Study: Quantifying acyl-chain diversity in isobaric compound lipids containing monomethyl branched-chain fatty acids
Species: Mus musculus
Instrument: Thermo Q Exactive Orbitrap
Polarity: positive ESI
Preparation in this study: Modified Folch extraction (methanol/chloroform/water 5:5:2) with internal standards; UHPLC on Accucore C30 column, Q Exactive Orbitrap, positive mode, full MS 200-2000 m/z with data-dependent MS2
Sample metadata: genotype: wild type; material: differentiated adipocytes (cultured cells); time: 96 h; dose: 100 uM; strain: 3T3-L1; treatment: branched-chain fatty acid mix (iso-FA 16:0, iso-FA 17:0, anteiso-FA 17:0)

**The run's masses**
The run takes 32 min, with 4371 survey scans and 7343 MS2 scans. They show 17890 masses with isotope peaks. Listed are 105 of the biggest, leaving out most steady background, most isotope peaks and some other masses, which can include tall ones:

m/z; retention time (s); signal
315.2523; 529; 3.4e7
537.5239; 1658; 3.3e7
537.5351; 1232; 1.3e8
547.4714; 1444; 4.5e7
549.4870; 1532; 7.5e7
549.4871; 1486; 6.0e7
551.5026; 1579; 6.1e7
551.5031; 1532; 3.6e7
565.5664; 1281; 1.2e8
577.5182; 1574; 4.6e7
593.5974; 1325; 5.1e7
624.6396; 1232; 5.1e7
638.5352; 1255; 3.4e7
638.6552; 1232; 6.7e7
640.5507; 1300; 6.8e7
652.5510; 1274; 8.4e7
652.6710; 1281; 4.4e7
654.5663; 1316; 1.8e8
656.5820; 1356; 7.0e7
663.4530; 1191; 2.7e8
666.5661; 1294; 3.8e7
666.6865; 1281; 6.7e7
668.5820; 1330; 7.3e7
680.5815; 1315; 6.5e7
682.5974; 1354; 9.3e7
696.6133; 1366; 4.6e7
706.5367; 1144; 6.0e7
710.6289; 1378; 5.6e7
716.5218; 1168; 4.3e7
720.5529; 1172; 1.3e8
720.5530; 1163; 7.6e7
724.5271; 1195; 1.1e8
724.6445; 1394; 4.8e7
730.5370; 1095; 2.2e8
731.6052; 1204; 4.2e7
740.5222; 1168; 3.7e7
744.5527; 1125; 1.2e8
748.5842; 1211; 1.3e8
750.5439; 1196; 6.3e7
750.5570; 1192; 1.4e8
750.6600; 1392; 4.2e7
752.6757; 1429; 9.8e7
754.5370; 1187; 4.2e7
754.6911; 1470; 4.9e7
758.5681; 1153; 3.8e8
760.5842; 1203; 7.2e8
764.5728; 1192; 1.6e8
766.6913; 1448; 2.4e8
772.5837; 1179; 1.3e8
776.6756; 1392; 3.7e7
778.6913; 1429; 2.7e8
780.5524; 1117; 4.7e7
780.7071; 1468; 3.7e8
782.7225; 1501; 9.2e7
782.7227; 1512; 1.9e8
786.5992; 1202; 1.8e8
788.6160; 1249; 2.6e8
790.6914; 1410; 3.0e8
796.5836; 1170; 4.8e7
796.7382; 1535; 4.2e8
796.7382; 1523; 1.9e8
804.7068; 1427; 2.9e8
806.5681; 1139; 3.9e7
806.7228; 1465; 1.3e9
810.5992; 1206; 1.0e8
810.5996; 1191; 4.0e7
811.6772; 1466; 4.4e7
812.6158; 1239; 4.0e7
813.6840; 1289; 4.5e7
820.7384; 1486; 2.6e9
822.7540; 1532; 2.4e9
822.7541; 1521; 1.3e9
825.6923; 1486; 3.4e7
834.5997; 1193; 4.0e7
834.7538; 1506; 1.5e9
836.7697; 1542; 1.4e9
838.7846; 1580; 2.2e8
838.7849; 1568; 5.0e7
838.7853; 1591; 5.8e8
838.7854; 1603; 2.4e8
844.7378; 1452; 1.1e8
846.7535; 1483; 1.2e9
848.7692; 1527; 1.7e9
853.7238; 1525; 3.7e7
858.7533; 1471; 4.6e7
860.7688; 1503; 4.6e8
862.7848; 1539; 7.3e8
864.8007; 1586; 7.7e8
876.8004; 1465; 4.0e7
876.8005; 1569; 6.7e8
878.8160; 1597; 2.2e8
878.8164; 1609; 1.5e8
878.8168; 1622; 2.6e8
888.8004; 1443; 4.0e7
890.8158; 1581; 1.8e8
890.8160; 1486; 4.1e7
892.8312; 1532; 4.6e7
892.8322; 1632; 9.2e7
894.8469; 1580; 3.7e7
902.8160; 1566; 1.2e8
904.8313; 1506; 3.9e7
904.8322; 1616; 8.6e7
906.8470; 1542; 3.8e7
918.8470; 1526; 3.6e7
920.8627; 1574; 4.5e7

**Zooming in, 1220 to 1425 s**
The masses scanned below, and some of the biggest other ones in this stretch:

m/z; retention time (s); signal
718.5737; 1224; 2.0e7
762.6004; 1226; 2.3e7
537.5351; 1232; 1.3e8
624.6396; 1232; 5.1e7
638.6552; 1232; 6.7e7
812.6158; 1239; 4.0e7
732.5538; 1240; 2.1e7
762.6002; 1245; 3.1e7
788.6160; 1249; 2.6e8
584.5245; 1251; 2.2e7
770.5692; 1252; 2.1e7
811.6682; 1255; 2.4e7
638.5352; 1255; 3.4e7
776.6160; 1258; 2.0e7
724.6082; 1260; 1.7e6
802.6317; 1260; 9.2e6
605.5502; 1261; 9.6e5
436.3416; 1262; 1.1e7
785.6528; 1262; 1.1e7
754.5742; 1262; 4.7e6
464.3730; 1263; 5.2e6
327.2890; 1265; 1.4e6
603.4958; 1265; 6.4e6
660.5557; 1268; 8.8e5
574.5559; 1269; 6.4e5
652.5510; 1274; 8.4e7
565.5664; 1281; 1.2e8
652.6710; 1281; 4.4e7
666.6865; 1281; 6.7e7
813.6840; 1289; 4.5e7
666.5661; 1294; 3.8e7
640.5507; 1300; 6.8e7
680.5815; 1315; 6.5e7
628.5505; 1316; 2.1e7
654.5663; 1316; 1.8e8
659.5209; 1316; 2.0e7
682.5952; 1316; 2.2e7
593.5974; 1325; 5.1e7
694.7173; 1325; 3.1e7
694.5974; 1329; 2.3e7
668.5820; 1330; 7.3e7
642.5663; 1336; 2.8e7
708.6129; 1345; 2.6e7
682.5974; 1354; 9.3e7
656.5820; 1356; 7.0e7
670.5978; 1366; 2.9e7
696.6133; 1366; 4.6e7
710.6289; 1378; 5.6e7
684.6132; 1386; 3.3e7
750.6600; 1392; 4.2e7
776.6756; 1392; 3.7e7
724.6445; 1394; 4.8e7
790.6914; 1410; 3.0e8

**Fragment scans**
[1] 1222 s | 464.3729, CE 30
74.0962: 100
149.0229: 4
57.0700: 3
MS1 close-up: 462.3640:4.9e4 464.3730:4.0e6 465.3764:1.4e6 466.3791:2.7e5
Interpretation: Tentative composition C28H50NO4+.
Peaks:
74.0962: C4H12N+
149.0229: C8H5O3+

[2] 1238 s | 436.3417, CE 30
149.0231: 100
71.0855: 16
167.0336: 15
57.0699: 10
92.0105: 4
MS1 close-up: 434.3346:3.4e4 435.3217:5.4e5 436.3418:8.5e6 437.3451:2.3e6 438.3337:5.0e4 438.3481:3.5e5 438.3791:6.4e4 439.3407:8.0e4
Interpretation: Likely formula C26H42O4 ([M+NH4]+, ion C26H46NO4+). Class: Benzene and substituted derivatives.
Possible structures for C26H42O4 [M+NH4]+ (probability):
Dinonyl phthalate, CCCCCCCCCOC(=O)c1ccccc1C(=O)OCCCCCCCCC (0.11)
Octyl decyl phthalate, CCCCCCCCCCOC(=O)c1ccccc1C(=O)OCCCCCCCC (0.05)
1-O-heptyl 2-O-undecyl benzene-1,2-dicarboxylate, CCCCCCCCCCCOC(=O)c1ccccc1C(=O)OCCCCCCC (0.04)
bis(2-ethylheptyl) benzene-1,2-dicarboxylate, CCCCCC(CC)COC(=O)c1ccccc1C(=O)OCC(CC)CCCCC (0.03)
something else (0.77)
Peaks:
57.0699: C4H9+
71.0855: C5H11+
149.0231: C8H5O3+
167.0336: C8H7O4+

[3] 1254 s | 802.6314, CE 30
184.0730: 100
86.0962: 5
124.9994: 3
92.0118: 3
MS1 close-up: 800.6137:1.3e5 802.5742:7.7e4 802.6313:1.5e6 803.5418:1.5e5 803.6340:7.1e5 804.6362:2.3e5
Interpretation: [M+H]+ of PC 37:1, C45H88NO8P (rule-based lipid annotation). Only the total of carbons and double bonds is known.
Peaks:
86.0962: C5H12N+
184.0730: C5H15NO4P+

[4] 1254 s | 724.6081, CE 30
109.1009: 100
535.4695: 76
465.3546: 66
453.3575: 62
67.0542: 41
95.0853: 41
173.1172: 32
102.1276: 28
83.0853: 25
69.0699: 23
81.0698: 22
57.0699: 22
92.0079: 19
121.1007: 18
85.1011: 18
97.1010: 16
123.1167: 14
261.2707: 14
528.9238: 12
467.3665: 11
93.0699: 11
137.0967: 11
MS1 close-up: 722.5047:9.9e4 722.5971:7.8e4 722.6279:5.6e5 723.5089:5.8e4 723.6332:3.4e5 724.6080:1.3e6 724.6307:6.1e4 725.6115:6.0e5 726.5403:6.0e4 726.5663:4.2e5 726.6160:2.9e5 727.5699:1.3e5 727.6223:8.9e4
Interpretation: Tentative composition C43H82NO7+.
Peaks:
57.0699: C4H9+
67.0542: C5H7+
69.0699: C5H9+
81.0698: C6H9+
83.0853: C6H11+
85.1011: C6H13+
93.0699: C7H9+
95.0853: C7H11+
97.1010: C7H13+
109.1009: C8H13+
121.1007: C9H13+
123.1167: C9H15+
137.0967: C9H13O+
173.1172: C9H17O3+
453.3575: C27H49O5+
535.4695: C34H63O4+

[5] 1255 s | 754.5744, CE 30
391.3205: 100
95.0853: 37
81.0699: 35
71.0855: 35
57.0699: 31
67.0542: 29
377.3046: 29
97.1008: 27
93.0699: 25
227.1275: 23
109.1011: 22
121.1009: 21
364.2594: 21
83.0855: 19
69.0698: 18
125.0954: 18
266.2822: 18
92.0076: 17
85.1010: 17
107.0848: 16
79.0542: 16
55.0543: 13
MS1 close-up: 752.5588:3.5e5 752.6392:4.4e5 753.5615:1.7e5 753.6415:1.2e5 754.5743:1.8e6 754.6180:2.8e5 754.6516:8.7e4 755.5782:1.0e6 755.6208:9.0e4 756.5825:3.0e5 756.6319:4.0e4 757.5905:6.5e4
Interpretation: Tentative composition C43H81NO7P+. Class: Glycerophospholipids.
Peaks:
55.0543: C4H7+
57.0699: C4H9+
67.0542: C5H7+
69.0698: C5H9+
71.0855: C5H11+
79.0542: C6H7+
81.0699: C6H9+
83.0855: C6H11+
85.1010: C6H13+
93.0699: C7H9+
95.0853: C7H11+
97.1008: C7H13+
107.0848: C8H11+
109.1011: C8H13+
121.1009: C9H13+
125.0954: C8H13O+
227.1275: C12H19O4+
364.2594: C18H39NO4P+
377.3046: C24H41O3+
391.3205: C25H43O3+

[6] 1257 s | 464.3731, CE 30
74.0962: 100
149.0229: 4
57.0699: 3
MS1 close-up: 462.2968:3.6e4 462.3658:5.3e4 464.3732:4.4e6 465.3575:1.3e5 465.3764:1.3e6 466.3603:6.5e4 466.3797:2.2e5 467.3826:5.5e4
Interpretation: Tentative composition C28H50NO4+.
Peaks:
74.0962: C4H12N+

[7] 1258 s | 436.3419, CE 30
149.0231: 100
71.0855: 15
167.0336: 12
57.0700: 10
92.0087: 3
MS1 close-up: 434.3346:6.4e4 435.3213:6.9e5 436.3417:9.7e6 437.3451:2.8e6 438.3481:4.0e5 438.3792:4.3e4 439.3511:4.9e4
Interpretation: Likely formula C26H42O4 ([M+NH4]+, ion C26H46NO4+).
Possible structures for C26H42O4 [M+NH4]+ (probability):
Dinonyl phthalate, CCCCCCCCCOC(=O)c1ccccc1C(=O)OCCCCCCCCC (0.11)
Octyl decyl phthalate, CCCCCCCCCCOC(=O)c1ccccc1C(=O)OCCCCCCCC (0.05)
1-O-heptyl 2-O-undecyl benzene-1,2-dicarboxylate, CCCCCCCCCCCOC(=O)c1ccccc1C(=O)OCCCCCCC (0.04)
bis(2-ethylheptyl) benzene-1,2-dicarboxylate, CCCCCC(CC)COC(=O)c1ccccc1C(=O)OCC(CC)CCCCC (0.03)
something else (0.77)
Peaks:
57.0700: C4H9+
71.0855: C5H11+
149.0231: C8H5O3+
167.0336: C8H7O4+

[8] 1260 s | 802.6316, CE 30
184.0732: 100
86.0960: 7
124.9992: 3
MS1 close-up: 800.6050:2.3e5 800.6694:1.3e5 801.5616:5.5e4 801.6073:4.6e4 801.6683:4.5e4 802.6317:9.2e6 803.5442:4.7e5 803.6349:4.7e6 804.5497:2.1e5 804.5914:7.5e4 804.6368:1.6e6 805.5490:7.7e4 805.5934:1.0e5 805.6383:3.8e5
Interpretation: [M+H]+ of PC 37:1, C45H88NO8P.
Peaks:
86.0960: C5H12N+
184.0732: C5H15NO4P+

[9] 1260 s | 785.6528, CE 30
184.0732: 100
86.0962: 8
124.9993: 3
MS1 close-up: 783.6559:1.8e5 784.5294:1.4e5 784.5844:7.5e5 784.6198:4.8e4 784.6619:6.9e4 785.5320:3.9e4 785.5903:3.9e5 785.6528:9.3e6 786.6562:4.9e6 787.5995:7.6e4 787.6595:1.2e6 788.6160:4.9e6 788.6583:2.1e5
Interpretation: Lipid: SM 40:2;O2 (C45H89N2O6P, [M+H]+).
Peaks:
86.0962: C5H12N+
184.0732: C5H15NO4P+

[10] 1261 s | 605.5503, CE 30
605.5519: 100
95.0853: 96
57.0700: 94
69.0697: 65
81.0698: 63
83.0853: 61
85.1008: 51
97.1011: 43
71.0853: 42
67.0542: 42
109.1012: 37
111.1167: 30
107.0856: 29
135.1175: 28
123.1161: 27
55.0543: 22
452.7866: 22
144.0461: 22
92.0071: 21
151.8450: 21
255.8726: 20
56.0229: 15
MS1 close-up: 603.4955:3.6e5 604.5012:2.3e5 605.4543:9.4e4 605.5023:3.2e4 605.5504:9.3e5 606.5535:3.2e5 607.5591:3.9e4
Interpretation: Likely formula C39H74O5 ([M+H-H2O]+, ion C39H73O4+). Class: Glycerolipids.
Peaks:
55.0543: C4H7+
57.0700: C4H9+
67.0542: C5H7+
69.0697: C5H9+
71.0853: C5H11+
81.0698: C6H9+
83.0853: C6H11+
85.1008: C6H13+
95.0853: C7H11+
97.1011: C7H13+
107.0856: C8H11+
109.1012: C8H13+
111.1167: C8H15+
123.1161: C9H15+
605.5519: precursor

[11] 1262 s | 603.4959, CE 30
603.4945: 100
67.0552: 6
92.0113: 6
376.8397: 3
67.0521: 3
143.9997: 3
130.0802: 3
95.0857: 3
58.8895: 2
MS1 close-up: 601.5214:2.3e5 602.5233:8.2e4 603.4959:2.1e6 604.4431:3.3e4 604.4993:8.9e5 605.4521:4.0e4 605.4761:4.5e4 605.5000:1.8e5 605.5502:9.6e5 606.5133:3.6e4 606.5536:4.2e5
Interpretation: The ion is C36H68NaO5+. This ion alone may not settle the call.

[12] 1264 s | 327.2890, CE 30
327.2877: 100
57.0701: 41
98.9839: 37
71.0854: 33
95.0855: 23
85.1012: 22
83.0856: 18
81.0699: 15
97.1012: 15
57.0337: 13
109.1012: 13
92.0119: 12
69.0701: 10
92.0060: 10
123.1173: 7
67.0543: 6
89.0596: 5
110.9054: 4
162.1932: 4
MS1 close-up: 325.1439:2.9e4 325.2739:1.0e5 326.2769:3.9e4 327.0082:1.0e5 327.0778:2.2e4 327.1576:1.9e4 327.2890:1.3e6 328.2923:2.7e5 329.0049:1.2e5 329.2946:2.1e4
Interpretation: The ion is C20H39O3+.
Peaks:
57.0337: C3H5O+
57.0701: C4H9+
67.0543: C5H7+
69.0701: C5H9+
71.0854: C5H11+
81.0699: C6H9+
83.0856: C6H11+
85.1012: C6H13+
95.0855: C7H11+
97.1012: C7H13+
109.1012: C8H13+
123.1173: C9H15+
327.2877: precursor

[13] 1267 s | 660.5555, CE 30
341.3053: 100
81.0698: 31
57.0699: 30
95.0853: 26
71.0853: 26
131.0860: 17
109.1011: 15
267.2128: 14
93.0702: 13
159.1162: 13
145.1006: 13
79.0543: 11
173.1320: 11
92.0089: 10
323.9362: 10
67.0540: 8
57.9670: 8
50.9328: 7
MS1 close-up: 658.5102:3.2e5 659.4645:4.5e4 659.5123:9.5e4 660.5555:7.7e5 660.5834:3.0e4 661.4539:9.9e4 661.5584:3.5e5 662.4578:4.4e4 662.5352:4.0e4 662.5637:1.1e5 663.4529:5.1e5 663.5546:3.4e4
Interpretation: Likely formula C41H70O5 ([M+NH4]+, ion C41H74NO5+).
Peaks:
57.0699: C4H9+
67.0540: C5H7+
71.0853: C5H11+
79.0543: C6H7+
81.0698: C6H9+
93.0702: C7H9+
95.0853: C7H11+
109.1011: C8H13+
131.0860: C10H11+
145.1006: C11H13+
159.1162: C12H15+
173.1320: C13H17+
341.3053: C21H41O3+

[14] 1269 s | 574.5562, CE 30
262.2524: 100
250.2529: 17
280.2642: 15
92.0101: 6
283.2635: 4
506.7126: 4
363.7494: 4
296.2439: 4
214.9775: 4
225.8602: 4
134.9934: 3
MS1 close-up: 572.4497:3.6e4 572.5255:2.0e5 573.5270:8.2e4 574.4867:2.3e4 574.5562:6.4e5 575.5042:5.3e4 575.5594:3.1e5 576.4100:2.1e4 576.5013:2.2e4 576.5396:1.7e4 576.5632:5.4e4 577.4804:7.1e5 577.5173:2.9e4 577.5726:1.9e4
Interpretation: Likely formula C38H73NO3 ([M+H-H2O]+, ion C38H72NO2+).
Peaks:
250.2529: C17H32N+
262.2524: C18H32N+

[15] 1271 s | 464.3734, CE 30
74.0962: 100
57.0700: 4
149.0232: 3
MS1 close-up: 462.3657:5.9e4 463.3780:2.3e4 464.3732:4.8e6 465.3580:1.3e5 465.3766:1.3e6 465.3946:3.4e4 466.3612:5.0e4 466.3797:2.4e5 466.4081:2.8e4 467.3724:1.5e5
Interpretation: Tentative composition C28H50NO4+.
Peaks:
74.0962: C4H12N+

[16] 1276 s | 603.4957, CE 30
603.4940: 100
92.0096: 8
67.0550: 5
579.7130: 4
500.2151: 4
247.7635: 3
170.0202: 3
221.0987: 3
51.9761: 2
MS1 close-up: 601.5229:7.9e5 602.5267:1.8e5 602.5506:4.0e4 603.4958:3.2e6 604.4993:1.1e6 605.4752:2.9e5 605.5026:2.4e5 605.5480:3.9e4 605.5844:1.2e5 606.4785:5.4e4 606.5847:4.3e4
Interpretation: The ion is C36H68NaO5+. This ion alone may not settle the call.

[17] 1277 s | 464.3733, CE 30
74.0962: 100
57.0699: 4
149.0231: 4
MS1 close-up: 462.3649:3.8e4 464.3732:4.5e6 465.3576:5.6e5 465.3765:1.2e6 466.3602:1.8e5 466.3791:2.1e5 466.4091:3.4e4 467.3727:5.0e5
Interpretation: Tentative composition C28H50NO4+.
Peaks:
74.0962: C4H12N+

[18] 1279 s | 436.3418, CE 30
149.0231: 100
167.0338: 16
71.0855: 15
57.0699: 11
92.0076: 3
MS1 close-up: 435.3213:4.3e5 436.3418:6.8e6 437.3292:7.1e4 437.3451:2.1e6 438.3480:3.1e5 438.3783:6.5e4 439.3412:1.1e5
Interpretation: Likely formula C26H42O4 ([M+NH4]+, ion C26H46NO4+). Class: Benzene and substituted derivatives.
Possible structures for C26H42O4 [M+NH4]+ (probability):
Dinonyl phthalate, CCCCCCCCCOC(=O)c1ccccc1C(=O)OCCCCCCCCC (0.11)
Octyl decyl phthalate, CCCCCCCCCCOC(=O)c1ccccc1C(=O)OCCCCCCCC (0.05)
1-O-heptyl 2-O-undecyl benzene-1,2-dicarboxylate, CCCCCCCCCCCOC(=O)c1ccccc1C(=O)OCCCCCCC (0.04)
bis(2-ethylheptyl) benzene-1,2-dicarboxylate, CCCCCC(CC)COC(=O)c1ccccc1C(=O)OCC(CC)CCCCC (0.03)
something else (0.77)
Peaks:
57.0699: C4H9+
71.0855: C5H11+
149.0231: C8H5O3+
167.0338: C8H7O4+

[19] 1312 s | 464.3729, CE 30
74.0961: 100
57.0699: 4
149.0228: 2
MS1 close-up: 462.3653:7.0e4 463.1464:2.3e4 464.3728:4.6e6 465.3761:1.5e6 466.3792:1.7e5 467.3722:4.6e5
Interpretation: Tentative composition C28H50NO4+.
Peaks:
57.0699: C4H9+
74.0961: C4H12N+

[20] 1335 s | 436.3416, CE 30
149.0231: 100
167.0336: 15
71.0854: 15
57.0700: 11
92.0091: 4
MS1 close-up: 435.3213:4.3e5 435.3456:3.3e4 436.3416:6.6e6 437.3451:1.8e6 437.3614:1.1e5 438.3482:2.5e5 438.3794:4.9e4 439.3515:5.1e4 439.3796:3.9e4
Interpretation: Likely formula C26H42O4 ([M+NH4]+, ion C26H46NO4+).
Possible structures for C26H42O4 [M+NH4]+ (probability):
Dinonyl phthalate, CCCCCCCCCOC(=O)c1ccccc1C(=O)OCCCCCCCCC (0.11)
Octyl decyl phthalate, CCCCCCCCCCOC(=O)c1ccccc1C(=O)OCCCCCCCC (0.05)
1-O-heptyl 2-O-undecyl benzene-1,2-dicarboxylate, CCCCCCCCCCCOC(=O)c1ccccc1C(=O)OCCCCCCC (0.04)
bis(2-ethylheptyl) benzene-1,2-dicarboxylate, CCCCCC(CC)COC(=O)c1ccccc1C(=O)OCC(CC)CCCCC (0.03)
something else (0.77)
Peaks:
57.0700: C4H9+
71.0854: C5H11+
149.0231: C8H5O3+
167.0336: C8H7O4+

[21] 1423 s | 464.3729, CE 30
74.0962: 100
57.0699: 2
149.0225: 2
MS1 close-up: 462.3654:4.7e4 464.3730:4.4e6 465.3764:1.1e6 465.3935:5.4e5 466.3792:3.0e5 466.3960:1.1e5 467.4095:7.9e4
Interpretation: Tentative composition C28H50NO4+.
Peaks:
74.0962: C4H12N+

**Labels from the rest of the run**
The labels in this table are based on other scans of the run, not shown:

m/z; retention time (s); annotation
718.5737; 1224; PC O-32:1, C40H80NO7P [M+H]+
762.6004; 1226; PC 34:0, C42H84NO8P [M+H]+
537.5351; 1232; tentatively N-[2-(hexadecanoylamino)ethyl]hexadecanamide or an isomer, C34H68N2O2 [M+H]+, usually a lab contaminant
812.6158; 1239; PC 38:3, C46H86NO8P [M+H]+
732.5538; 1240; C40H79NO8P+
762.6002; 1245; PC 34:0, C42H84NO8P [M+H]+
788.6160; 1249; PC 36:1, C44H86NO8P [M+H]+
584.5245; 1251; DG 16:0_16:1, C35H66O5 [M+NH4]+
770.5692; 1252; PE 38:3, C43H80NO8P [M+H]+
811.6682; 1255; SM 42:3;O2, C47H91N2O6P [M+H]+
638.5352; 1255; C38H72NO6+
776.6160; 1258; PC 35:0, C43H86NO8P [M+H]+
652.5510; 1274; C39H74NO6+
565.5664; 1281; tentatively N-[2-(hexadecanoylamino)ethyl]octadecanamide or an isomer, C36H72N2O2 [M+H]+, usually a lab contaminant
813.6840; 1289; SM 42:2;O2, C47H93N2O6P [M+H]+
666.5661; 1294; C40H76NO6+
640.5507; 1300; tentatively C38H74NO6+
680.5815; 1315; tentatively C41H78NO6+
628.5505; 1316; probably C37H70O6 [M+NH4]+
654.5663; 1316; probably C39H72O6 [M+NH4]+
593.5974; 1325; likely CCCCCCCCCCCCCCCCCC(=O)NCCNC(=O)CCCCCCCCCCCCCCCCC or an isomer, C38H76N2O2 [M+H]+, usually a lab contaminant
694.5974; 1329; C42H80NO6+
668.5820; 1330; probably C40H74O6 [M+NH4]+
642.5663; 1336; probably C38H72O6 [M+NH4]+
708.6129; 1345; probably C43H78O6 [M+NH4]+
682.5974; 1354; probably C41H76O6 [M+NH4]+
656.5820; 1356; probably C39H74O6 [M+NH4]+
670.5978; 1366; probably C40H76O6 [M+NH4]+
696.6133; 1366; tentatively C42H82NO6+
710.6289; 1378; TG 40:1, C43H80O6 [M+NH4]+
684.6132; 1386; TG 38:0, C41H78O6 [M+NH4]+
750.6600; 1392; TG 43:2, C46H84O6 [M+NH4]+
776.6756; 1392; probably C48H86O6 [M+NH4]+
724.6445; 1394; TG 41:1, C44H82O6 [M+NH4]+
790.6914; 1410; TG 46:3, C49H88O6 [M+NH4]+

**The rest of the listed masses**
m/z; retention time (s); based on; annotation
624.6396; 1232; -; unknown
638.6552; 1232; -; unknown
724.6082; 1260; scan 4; tentatively C43H82NO7+
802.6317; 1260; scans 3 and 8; PC 37:1, C45H88NO8P [M+H]+
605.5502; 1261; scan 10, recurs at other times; probably C39H74O5 [M+H-H2O]+ (perhaps background, or a peak's tail)
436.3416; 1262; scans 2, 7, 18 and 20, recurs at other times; probably C26H42O4 [M+NH4]+ (perhaps background, or a peak's tail)
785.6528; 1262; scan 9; SM 40:2;O2, C45H89N2O6P [M+H]+
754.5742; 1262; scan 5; tentatively C43H81NO7P+
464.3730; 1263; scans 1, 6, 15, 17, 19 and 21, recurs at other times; tentatively C28H50NO4+ (perhaps background, or a peak's tail)
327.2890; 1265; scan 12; C20H39O3+
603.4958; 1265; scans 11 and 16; probably C36H68NaO5+
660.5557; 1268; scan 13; probably C41H70O5 [M+NH4]+
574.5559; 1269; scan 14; probably C38H73NO3 [M+H-H2O]+
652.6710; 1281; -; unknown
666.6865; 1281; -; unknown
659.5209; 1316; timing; probably [M+Na]+ of the molecule that gives 654.5663 (C39H72O6)
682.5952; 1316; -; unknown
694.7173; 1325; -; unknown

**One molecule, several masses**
- At 1316 s, 2 masses probably come from one molecule, C39H72O6: 654.5663 [M+NH4]+ and 659.5209 [M+Na]+.